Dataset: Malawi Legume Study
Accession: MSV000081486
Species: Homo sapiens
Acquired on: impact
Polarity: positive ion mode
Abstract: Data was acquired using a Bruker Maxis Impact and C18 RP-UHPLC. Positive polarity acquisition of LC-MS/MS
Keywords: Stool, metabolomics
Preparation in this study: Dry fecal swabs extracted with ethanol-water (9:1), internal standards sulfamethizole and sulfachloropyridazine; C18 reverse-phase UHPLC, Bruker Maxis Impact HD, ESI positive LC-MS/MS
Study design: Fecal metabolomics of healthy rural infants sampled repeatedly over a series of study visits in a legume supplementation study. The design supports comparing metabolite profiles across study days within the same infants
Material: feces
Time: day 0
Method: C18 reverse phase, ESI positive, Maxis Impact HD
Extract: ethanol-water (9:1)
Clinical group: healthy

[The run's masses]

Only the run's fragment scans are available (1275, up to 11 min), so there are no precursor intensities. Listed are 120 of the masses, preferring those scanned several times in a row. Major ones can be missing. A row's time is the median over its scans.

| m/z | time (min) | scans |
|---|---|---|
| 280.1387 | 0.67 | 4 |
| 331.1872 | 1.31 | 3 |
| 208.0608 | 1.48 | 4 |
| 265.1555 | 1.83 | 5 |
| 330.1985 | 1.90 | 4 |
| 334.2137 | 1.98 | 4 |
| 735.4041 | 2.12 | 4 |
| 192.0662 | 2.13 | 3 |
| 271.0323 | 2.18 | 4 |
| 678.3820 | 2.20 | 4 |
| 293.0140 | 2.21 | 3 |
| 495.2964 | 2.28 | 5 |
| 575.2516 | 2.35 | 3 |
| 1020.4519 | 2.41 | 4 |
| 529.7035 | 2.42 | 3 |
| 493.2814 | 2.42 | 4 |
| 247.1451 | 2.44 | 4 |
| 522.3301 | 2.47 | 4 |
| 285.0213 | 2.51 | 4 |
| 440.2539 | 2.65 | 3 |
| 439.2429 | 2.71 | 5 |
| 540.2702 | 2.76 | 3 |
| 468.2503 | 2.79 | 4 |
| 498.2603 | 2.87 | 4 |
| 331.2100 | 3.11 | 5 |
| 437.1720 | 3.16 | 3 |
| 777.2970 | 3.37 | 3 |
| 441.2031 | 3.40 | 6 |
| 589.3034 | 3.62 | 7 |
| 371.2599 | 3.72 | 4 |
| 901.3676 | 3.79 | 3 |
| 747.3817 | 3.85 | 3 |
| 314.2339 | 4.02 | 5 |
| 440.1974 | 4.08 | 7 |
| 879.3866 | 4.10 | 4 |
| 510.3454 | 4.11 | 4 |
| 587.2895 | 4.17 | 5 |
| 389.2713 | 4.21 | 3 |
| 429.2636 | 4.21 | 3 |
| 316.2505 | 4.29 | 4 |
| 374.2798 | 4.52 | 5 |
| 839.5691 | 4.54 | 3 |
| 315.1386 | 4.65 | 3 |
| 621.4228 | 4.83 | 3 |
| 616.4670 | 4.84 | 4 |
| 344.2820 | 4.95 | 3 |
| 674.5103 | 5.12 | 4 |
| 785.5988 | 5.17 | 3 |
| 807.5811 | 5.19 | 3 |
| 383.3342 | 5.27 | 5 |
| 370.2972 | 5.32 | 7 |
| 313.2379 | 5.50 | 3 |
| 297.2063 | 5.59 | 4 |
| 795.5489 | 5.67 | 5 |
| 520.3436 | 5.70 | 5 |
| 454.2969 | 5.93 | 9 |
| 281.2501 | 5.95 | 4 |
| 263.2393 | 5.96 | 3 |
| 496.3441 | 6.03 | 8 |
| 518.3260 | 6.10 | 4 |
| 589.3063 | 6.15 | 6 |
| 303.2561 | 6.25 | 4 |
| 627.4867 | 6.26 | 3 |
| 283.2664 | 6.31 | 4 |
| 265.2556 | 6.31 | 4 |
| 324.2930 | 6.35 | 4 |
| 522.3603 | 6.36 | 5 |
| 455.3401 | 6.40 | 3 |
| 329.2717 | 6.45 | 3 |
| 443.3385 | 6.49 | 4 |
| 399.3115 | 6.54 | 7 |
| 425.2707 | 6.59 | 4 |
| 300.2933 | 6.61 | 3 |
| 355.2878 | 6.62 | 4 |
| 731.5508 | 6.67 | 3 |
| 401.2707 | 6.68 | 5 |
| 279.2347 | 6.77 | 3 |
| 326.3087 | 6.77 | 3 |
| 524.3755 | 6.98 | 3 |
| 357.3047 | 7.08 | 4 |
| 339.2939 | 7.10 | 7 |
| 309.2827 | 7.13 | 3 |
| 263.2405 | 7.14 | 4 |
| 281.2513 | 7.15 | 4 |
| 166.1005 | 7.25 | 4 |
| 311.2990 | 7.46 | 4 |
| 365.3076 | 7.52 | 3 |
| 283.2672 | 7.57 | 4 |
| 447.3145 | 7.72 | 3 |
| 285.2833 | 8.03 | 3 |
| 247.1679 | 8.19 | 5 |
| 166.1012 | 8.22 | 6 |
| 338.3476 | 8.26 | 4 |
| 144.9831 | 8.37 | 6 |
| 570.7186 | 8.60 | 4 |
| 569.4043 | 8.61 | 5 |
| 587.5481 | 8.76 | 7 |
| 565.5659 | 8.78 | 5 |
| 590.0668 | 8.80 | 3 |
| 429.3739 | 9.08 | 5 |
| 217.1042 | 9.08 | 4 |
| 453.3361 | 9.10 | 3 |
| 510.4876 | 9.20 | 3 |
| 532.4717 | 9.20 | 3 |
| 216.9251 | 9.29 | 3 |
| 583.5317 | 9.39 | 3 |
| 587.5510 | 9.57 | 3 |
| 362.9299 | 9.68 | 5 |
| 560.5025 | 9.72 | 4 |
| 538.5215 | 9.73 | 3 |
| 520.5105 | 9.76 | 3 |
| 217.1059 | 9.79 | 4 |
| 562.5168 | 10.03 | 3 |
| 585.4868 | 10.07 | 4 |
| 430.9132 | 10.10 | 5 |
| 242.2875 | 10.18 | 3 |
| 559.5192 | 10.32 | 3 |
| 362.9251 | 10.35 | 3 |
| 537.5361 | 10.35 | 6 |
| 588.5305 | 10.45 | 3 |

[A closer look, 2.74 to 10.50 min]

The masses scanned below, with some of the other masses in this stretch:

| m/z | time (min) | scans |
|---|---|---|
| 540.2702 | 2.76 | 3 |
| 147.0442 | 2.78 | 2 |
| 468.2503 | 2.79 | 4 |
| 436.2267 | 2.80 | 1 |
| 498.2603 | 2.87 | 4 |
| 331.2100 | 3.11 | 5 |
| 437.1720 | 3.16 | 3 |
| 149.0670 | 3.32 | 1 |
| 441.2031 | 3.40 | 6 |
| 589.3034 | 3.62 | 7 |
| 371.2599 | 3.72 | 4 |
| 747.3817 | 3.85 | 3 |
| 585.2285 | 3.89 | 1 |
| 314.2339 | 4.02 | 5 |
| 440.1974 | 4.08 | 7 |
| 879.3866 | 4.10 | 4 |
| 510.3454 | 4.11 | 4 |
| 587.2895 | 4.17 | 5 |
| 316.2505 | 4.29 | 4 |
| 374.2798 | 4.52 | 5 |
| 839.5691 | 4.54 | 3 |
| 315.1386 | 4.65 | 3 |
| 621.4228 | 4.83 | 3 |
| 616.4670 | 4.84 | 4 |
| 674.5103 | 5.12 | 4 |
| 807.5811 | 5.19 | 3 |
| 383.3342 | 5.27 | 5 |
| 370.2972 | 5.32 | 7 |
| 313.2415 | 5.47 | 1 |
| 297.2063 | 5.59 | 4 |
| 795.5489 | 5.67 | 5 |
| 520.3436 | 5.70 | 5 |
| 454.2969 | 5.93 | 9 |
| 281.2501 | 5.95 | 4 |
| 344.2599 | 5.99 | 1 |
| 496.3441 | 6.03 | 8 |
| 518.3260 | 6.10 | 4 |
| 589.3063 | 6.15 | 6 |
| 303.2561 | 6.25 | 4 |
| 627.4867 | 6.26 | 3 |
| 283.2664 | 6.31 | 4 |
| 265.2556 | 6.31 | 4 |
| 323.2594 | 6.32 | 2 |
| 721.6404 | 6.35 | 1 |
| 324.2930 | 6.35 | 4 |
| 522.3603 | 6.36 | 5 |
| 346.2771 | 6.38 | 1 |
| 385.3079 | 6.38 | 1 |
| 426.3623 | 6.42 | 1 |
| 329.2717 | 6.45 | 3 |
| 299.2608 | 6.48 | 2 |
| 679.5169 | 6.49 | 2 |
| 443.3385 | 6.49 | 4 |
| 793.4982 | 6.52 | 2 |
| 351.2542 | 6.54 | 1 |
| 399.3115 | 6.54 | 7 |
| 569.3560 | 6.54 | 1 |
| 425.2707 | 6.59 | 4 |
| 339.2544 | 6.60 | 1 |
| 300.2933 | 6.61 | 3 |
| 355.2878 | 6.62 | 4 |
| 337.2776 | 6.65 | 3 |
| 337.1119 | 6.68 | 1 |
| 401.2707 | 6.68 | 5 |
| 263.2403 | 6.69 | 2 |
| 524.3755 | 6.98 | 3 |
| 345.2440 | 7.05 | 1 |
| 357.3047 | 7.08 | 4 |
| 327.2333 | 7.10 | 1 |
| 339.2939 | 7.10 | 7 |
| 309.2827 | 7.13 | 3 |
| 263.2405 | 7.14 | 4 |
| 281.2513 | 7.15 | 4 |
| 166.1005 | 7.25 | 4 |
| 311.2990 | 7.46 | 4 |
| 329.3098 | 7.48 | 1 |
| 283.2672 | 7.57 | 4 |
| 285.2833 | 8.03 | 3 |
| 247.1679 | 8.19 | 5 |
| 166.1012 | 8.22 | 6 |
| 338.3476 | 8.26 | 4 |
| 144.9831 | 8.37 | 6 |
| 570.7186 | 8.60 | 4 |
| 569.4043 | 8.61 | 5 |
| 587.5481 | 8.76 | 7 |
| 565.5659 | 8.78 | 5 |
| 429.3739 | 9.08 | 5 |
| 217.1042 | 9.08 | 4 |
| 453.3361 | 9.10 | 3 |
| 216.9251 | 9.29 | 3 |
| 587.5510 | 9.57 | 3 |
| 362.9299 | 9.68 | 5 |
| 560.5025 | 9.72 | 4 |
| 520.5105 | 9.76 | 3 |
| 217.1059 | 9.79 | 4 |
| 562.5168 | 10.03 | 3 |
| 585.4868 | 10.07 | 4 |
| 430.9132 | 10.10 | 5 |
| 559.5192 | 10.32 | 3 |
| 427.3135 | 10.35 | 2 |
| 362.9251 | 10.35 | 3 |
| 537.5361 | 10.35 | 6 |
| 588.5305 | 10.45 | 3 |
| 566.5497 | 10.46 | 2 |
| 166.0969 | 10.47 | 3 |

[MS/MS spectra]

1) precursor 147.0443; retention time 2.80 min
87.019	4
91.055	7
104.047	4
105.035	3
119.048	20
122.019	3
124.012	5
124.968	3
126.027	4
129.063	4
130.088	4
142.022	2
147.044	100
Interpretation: Best ion formula, uncertain: C9H7O2+. A better scan would help confirm this.

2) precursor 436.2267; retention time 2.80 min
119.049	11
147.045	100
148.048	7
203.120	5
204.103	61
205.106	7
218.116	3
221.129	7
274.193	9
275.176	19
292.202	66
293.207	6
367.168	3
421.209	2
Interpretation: Composition C25H30N3O4+; not identified further. A better scan would help confirm this.
Peaks:
119.049 = C8H7O+
147.045 = C9H7O2+
204.103 = C12H14NO2+
221.129 = C12H17N2O2+
274.193 = C16H24N3O+
275.176 = C16H23N2O2+

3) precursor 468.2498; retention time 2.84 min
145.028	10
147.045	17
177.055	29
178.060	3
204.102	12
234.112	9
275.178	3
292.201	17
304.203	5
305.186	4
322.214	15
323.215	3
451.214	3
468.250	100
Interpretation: Tentatively COc1cc(C=CC(=O)NCCCCN(CCCN)C(=O)C=Cc2ccc(O)cc2)ccc1O or a related isomer (C26H33N3O5, [M+H]+). Likely class: Cinnamic acids and derivatives.
Candidates for C26H33N3O5 [M+H]+, with the chance of each:
12% COc1cc(C=CC(=O)NCCCCN(CCCN)C(=O)C=Cc2ccc(O)cc2)ccc1O
11% COc1cc(C=CC(=O)NCCCCNCCCNC(=O)C=Cc2ccc(O)cc2)ccc1O
10% COc1cc(C=CC(=O)N(CCCCN)CCCNC(=O)C=Cc2ccc(O)cc2)ccc1O
5% COc1cc(C=CC(=O)NCCCNCCCCNC(=O)C=Cc2ccc(O)cc2)ccc1O
62% not listed
Peaks:
145.028 = C9H5O2+
147.045 = C9H7O2+
177.055 = C10H9O3+
204.102 = C12H14NO2+
234.112 = C13H16NO3+
275.178 = C21H23+
292.201 = C16H26N3O2+
304.203 = C17H26N3O2+
305.186 = C17H25N2O3+
468.250 = C26H34N3O5+ precursor

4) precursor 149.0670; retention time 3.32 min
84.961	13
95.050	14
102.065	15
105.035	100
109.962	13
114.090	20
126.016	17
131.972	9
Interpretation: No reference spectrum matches. Formula: undetermined. By mass alone: 102.065 C3H8N3O+.

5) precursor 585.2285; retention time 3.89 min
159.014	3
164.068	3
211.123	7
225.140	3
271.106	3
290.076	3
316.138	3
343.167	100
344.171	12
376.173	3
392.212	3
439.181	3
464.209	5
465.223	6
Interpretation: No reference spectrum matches. Candidate ion formulas, none certain: C26H37N2O13+, score 0.09.

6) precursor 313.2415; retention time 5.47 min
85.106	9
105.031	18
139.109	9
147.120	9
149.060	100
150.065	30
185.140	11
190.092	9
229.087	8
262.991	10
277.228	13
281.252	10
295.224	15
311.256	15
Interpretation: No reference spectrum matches. Formula: undetermined.

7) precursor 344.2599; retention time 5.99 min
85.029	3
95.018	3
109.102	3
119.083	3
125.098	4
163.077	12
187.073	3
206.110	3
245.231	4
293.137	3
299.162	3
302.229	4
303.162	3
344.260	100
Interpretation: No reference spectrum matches. Formula: undetermined. By mass alone: 109.102 C8H13+, 85.029 C4H5O2+.

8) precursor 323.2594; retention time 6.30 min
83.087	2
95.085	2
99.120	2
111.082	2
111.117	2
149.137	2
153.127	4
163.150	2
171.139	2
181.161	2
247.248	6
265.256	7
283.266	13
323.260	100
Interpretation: Composition C20H35O3+; not identified further. A better scan would help confirm this.

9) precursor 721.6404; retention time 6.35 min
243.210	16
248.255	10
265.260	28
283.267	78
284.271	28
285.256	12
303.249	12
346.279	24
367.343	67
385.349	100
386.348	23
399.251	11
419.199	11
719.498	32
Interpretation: Best ion formula, uncertain: C45H85O6+. A better scan would help confirm this. Some main peaks are unassigned, so the spectrum may be mixed.

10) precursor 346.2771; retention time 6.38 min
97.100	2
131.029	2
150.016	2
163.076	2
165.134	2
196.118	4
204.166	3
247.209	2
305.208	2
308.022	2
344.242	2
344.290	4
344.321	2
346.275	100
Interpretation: Best ion formula, uncertain: C22H36NO2+. A better scan would help confirm this.

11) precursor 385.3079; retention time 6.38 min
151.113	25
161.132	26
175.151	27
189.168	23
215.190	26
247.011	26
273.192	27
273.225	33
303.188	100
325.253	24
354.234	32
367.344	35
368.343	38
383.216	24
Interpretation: Best ion formula, uncertain: C26H41O2+. A better scan would help confirm this.

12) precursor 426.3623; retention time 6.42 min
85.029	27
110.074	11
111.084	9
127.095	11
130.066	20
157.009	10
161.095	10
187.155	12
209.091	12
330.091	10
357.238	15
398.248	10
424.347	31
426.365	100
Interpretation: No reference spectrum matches. Formula: undetermined. By mass alone: 130.066 C9H8N+, 85.029 C4H5O2+.

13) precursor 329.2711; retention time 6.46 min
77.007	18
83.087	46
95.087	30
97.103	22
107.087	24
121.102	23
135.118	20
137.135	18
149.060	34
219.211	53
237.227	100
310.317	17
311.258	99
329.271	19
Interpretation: Best ion formula, uncertain: C19H37O4+.

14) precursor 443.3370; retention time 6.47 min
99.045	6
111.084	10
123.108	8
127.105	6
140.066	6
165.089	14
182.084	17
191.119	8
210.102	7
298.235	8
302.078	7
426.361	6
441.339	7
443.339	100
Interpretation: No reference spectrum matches. Formula: undetermined.

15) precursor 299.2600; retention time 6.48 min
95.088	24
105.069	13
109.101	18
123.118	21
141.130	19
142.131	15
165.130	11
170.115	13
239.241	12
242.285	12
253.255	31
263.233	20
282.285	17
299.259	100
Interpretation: Best ion formula, uncertain: C18H35O3+.

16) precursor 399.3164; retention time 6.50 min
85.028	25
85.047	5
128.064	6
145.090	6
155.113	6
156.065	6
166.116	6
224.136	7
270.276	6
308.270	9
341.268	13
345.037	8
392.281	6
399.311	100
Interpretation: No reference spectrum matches. Formula: undetermined. By mass alone: 85.028 C4H5O2+.

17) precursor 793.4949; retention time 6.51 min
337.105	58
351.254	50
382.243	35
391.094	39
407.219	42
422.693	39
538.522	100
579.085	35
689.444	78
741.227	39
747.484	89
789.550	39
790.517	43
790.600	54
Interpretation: Best ion formula, uncertain: C42H75NaO10P+. This ion alone may not settle the call.

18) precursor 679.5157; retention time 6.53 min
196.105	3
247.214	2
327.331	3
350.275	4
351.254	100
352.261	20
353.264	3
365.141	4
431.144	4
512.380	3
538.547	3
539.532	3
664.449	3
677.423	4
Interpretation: Best ion formula, uncertain: C38H72NaO8+. A better scan would help confirm this.
Peaks:
351.254 = C21H35O4+

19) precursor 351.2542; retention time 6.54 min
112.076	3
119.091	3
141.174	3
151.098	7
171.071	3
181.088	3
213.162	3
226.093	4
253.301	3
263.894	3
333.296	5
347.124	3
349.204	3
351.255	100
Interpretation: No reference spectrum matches. Formula: undetermined. By mass alone: 112.076 C6H10NO+.

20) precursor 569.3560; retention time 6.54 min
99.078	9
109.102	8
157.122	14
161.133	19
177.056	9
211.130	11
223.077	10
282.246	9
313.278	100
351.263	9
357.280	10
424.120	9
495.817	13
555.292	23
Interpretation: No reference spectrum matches. Formula: undetermined. By mass alone: 161.133 C12H17+, 109.102 C8H13+.

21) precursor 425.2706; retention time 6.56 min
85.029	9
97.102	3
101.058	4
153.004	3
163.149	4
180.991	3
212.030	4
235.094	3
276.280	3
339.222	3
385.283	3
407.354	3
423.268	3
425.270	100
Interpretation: Best ion formula, uncertain: C27H37O4+. A better scan would help confirm this.

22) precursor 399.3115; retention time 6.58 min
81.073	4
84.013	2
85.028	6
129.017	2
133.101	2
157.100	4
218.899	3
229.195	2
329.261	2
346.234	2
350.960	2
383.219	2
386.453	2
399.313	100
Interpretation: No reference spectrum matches. Formula: undetermined.

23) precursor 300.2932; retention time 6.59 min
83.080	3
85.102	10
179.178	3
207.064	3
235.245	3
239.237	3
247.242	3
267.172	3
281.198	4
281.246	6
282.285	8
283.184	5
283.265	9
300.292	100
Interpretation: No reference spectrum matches. Formula: undetermined. By mass alone: 85.102 C6H13+.

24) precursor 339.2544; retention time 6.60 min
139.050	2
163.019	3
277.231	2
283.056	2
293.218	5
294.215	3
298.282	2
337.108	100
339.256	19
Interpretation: Best ion formula, uncertain: C20H35O4+. A better scan would help confirm this. Some main peaks are unassigned, so the spectrum may be mixed.

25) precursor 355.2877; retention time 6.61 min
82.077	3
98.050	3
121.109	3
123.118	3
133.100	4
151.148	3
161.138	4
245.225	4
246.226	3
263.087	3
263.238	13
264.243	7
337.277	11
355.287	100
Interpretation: Composition C21H39O4+; not identified further. A better scan would help confirm this.

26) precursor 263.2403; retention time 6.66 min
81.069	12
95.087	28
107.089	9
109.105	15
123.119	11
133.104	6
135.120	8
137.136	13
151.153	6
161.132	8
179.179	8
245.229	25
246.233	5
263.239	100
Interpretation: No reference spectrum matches. Formula: undetermined. Mass differences fit H2O to 245.229.

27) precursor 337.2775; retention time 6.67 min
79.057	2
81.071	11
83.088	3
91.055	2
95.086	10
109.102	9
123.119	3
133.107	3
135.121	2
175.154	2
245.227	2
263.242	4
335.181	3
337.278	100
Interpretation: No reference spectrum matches. Formula: undetermined. By mass alone: 109.102 C8H13+, 95.086 C7H11+, 91.055 C7H7+, 81.071 C6H9+.

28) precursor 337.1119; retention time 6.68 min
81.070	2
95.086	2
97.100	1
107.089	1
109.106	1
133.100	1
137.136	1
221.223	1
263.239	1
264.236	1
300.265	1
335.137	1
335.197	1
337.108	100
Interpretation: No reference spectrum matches. Formula: undetermined. By mass alone: 97.100 C7H13+, 95.086 C7H11+, 81.070 C6H9+.

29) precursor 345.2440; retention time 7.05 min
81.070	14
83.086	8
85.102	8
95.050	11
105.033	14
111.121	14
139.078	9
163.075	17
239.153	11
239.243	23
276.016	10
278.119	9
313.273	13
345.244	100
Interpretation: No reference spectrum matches. Formula: undetermined. By mass alone: 85.102 C6H13+, 83.086 C6H11+, 81.070 C6H9+.

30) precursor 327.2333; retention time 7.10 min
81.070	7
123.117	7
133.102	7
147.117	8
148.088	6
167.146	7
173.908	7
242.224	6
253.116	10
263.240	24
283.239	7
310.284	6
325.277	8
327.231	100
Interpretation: Best ion formula, uncertain: C22H31O2+. A better scan would help confirm this.

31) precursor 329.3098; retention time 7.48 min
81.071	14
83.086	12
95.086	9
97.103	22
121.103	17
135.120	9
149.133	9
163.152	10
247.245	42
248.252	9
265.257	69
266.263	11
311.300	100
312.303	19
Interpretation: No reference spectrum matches. Formula: undetermined. Mass differences fit H2O to 311.300. By mass alone: 95.086 C7H11+, 83.086 C6H11+, 81.071 C6H9+.

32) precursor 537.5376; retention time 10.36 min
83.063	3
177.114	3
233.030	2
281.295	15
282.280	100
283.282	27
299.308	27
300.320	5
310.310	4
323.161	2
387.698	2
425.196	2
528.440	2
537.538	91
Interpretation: Tentatively N-[2-(hexadecanoylamino)ethyl]hexadecanamide, CCCCCCCCCCCCCCCC(=O)NCCNC(=O)CCCCCCCCCCCCCCC or a related isomer (C34H68N2O2, [M+H]+). A better scan would help confirm this.
Peaks:
281.295 = C18H37N2+
282.280 = C18H36NO+
299.308 = C18H39N2O+
537.538 = C34H69N2O2+ precursor

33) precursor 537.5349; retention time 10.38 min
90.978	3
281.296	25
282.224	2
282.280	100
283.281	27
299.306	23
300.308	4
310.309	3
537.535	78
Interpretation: Tentatively N-[2-(hexadecanoylamino)ethyl]hexadecanamide, CCCCCCCCCCCCCCCC(=O)NCCNC(=O)CCCCCCCCCCCCCCC or a related isomer (C34H68N2O2, [M+H]+). Likely class: Fatty Acyls.
Peaks:
281.296 = C18H37N2+
282.280 = C18H36NO+
299.306 = C18H39N2O+
537.535 = C34H69N2O2+ precursor

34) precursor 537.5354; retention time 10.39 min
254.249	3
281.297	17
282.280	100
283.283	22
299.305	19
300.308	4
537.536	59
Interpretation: Tentatively N-[2-(hexadecanoylamino)ethyl]hexadecanamide, CCCCCCCCCCCCCCCC(=O)NCCNC(=O)CCCCCCCCCCCCCCC or a related isomer (C34H68N2O2, [M+H]+).
Peaks:
281.297 = C18H37N2+
282.280 = C18H36NO+
299.305 = C18H39N2O+
537.536 = C34H69N2O2+ precursor

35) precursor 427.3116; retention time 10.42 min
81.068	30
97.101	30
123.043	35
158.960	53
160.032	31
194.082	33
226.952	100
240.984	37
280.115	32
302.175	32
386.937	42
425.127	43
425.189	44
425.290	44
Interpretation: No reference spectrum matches. Formula: undetermined. By mass alone: 97.101 C7H13+.

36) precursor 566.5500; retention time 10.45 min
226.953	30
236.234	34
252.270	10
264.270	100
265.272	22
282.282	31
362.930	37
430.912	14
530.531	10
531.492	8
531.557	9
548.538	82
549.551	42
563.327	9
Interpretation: The fragments point to ceramide: Cer 18:1;O2/18:0, C36H71NO3, [M+H]+.
Peaks:
252.270 = C17H34N+
264.270 = C18H34N+
530.531 = C36H68NO+
548.538 = C36H70NO2+

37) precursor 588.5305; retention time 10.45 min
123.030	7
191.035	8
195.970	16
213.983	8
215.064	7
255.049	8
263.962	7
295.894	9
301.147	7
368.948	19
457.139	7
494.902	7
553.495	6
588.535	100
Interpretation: Comes out with scan 36, and the two masses fit one molecule, C36H71NO3, as [M+H]+ there and [M+Na]+ here. Without that clue: Best ion formula, uncertain: C38H70NO3+. A better scan would help confirm this.

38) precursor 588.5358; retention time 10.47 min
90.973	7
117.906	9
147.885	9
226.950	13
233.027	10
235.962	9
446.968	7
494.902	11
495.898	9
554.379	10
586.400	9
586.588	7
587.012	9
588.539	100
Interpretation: Appears at about the same time as scan 36, and the two masses fit one molecule, C36H71NO3, as [M+H]+ there and [M+Na]+ here. Without that clue: Best ion formula, uncertain: C38H70NO3+. A better scan would help confirm this.

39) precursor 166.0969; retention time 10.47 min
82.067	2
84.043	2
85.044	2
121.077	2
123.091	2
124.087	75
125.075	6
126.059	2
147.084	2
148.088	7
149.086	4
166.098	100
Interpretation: Likely formula C8H11N3O ([M+H]+, ion C8H12N3O+).
Candidates for C8H11N3O [M+H]+, with the chance of each:
8% CC(=O)Nc1ccc(C)c(N)n1 (in silico)
4% CC(=O)Nc1cc(C)cc(N)n1 (in silico)
3% CC(=O)Nc1nc(N)ccc1C (in silico)
85% not listed
Peaks:
124.087 = C6H10N3+
148.088 = C8H10N3+
166.098 = C8H12N3O+ precursor

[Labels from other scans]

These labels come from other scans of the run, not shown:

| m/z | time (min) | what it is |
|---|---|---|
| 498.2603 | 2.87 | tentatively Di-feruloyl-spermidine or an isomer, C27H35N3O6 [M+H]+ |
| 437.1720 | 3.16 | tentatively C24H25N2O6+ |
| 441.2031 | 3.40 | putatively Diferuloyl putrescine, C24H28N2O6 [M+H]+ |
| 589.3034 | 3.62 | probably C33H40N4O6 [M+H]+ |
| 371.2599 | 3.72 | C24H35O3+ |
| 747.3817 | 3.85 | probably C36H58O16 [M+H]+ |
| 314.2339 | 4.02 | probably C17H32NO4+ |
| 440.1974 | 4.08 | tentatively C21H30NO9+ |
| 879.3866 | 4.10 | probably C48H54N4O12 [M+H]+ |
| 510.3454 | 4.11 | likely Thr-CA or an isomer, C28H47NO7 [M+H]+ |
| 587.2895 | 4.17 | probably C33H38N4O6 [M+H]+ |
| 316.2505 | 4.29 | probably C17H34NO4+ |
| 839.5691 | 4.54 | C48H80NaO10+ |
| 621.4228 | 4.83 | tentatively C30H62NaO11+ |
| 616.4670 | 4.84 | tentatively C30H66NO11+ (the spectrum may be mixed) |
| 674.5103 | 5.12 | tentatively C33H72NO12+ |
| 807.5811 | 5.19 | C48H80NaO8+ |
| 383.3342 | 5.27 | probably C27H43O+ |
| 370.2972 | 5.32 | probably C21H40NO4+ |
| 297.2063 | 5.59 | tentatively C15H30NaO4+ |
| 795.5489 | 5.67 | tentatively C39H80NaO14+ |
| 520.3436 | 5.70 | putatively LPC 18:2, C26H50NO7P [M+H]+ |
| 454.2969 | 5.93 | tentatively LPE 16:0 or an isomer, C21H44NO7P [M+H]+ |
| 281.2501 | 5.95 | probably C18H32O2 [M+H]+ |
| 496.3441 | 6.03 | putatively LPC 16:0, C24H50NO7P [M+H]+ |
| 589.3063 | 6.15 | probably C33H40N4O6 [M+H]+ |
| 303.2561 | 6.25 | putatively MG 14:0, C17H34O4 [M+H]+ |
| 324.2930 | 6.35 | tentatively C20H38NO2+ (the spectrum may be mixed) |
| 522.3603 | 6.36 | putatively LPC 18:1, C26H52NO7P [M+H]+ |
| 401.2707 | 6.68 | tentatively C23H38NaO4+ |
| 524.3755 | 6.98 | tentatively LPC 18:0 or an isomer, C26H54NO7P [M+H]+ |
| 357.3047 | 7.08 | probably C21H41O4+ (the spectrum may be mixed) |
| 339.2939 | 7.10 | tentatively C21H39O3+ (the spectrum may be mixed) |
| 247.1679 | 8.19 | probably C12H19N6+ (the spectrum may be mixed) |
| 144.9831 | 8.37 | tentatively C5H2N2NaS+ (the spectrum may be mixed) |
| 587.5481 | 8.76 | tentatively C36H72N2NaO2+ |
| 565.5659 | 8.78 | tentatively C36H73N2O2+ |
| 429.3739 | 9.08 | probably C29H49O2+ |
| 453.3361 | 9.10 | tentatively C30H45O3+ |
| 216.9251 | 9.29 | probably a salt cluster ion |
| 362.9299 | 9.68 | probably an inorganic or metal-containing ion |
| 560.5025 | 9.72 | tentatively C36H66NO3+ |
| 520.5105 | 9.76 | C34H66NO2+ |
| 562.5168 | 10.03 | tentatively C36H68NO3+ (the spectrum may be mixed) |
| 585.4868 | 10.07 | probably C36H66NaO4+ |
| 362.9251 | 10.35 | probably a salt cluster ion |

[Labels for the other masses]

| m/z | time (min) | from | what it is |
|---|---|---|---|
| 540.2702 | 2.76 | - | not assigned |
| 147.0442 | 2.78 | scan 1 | tentatively C9H7O2+ |
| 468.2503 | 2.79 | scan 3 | tentatively COc1cc(C=CC(=O)NCCCCN(CCCN)C(=O)C=Cc2ccc(O)cc2)ccc1O or an isomer, C26H33N3O5 [M+H]+ |
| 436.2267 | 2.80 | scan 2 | probably C25H30N3O4+ |
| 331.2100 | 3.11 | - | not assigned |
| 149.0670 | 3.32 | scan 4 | not assigned |
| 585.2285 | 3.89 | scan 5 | not assigned |
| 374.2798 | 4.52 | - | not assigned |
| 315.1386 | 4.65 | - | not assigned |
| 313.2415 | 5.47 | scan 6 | not assigned |
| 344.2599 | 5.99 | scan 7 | not assigned |
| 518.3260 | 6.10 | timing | probably [M+Na]+ of the molecule that gives 496.3441 (putatively LPC 16:0) |
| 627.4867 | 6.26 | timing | probably [2M+Na]+ of the molecule that gives 303.2561 (putatively MG 14:0) |
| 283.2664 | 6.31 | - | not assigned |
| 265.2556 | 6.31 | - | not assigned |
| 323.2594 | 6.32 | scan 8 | probably C20H35O3+ |
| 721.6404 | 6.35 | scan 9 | tentatively C45H85O6+ (the spectrum may be mixed) |
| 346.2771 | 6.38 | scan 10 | tentatively C22H36NO2+ |
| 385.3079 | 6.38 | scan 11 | tentatively C26H41O2+ |
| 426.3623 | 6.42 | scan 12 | not assigned |
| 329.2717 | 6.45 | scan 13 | tentatively C19H37O4+ |
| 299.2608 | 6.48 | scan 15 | tentatively C18H35O3+ |
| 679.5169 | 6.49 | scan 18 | tentatively C38H72NaO8+ |
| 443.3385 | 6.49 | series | likely an ethoxylated polymer, in a series 44.026 Da apart in neutral mass |
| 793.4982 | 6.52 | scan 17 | tentatively C42H75NaO10P+ |
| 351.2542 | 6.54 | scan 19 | not assigned |
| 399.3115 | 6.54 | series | likely an ethoxylated polymer, in a series 44.026 Da apart in neutral mass |
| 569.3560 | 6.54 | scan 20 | not assigned |
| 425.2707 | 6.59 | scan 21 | tentatively C27H37O4+ |
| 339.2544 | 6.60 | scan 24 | tentatively C20H35O4+ (the spectrum may be mixed) |
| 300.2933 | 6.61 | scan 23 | not assigned |
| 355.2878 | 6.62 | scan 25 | probably C21H39O4+, in a PEG-type series, so probably a contaminant |
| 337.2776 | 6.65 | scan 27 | not assigned |
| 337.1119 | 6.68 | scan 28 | not assigned |
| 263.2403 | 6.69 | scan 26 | not assigned |
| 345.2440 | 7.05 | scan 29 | not assigned |
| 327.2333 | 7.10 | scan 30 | tentatively C22H31O2+ |
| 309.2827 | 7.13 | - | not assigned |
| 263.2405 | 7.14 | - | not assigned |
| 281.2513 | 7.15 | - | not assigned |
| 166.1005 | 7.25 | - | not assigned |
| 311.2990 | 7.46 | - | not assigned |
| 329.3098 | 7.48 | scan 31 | not assigned |
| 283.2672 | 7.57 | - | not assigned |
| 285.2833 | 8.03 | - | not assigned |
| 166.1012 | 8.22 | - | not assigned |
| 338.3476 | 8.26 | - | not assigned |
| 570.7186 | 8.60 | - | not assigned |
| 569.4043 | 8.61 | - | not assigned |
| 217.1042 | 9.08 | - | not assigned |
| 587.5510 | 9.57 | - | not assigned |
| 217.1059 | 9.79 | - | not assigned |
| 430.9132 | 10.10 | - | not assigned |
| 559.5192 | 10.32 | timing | probably [M+Na]+ of the molecule that gives 537.5361 (tentatively N-[2-(hexadecanoylamino)ethyl]hexadecanamide or an isomer), usually a lab contaminant |
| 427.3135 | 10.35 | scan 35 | not assigned |
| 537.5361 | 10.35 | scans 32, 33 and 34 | tentatively N-[2-(hexadecanoylamino)ethyl]hexadecanamide or an isomer, C34H68N2O2 [M+H]+, usually a lab contaminant |
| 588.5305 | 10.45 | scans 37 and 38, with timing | tentatively C38H70NO3+, though it may just be [M+Na]+ of the molecule that gives 566.5497 (Cer 18:1;O2/18:0) |
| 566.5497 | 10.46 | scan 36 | Cer 18:1;O2/18:0, C36H71NO3 [M+H]+ |
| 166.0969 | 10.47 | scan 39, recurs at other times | probably C8H11N3O [M+H]+ (perhaps background, or a peak's tail) |

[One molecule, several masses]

- At 6.03 min, 2 masses probably come from one molecule, putatively LPC 16:0 (C24H50NO7P): 496.3441 [M+H]+ and 518.3260 [M+Na]+.
- At 6.25 min, 2 masses probably come from one molecule, putatively MG 14:0 (C17H34O4): 303.2561 [M+H]+ and 627.4867 [2M+Na]+.
- At 10.35 min, 2 masses probably come from one molecule, tentatively N-[2-(hexadecanoylamino)ethyl]hexadecanamide or an isomer (C34H68N2O2), usually a lab contaminant: 537.5361 [M+H]+ and 559.5192 [M+Na]+.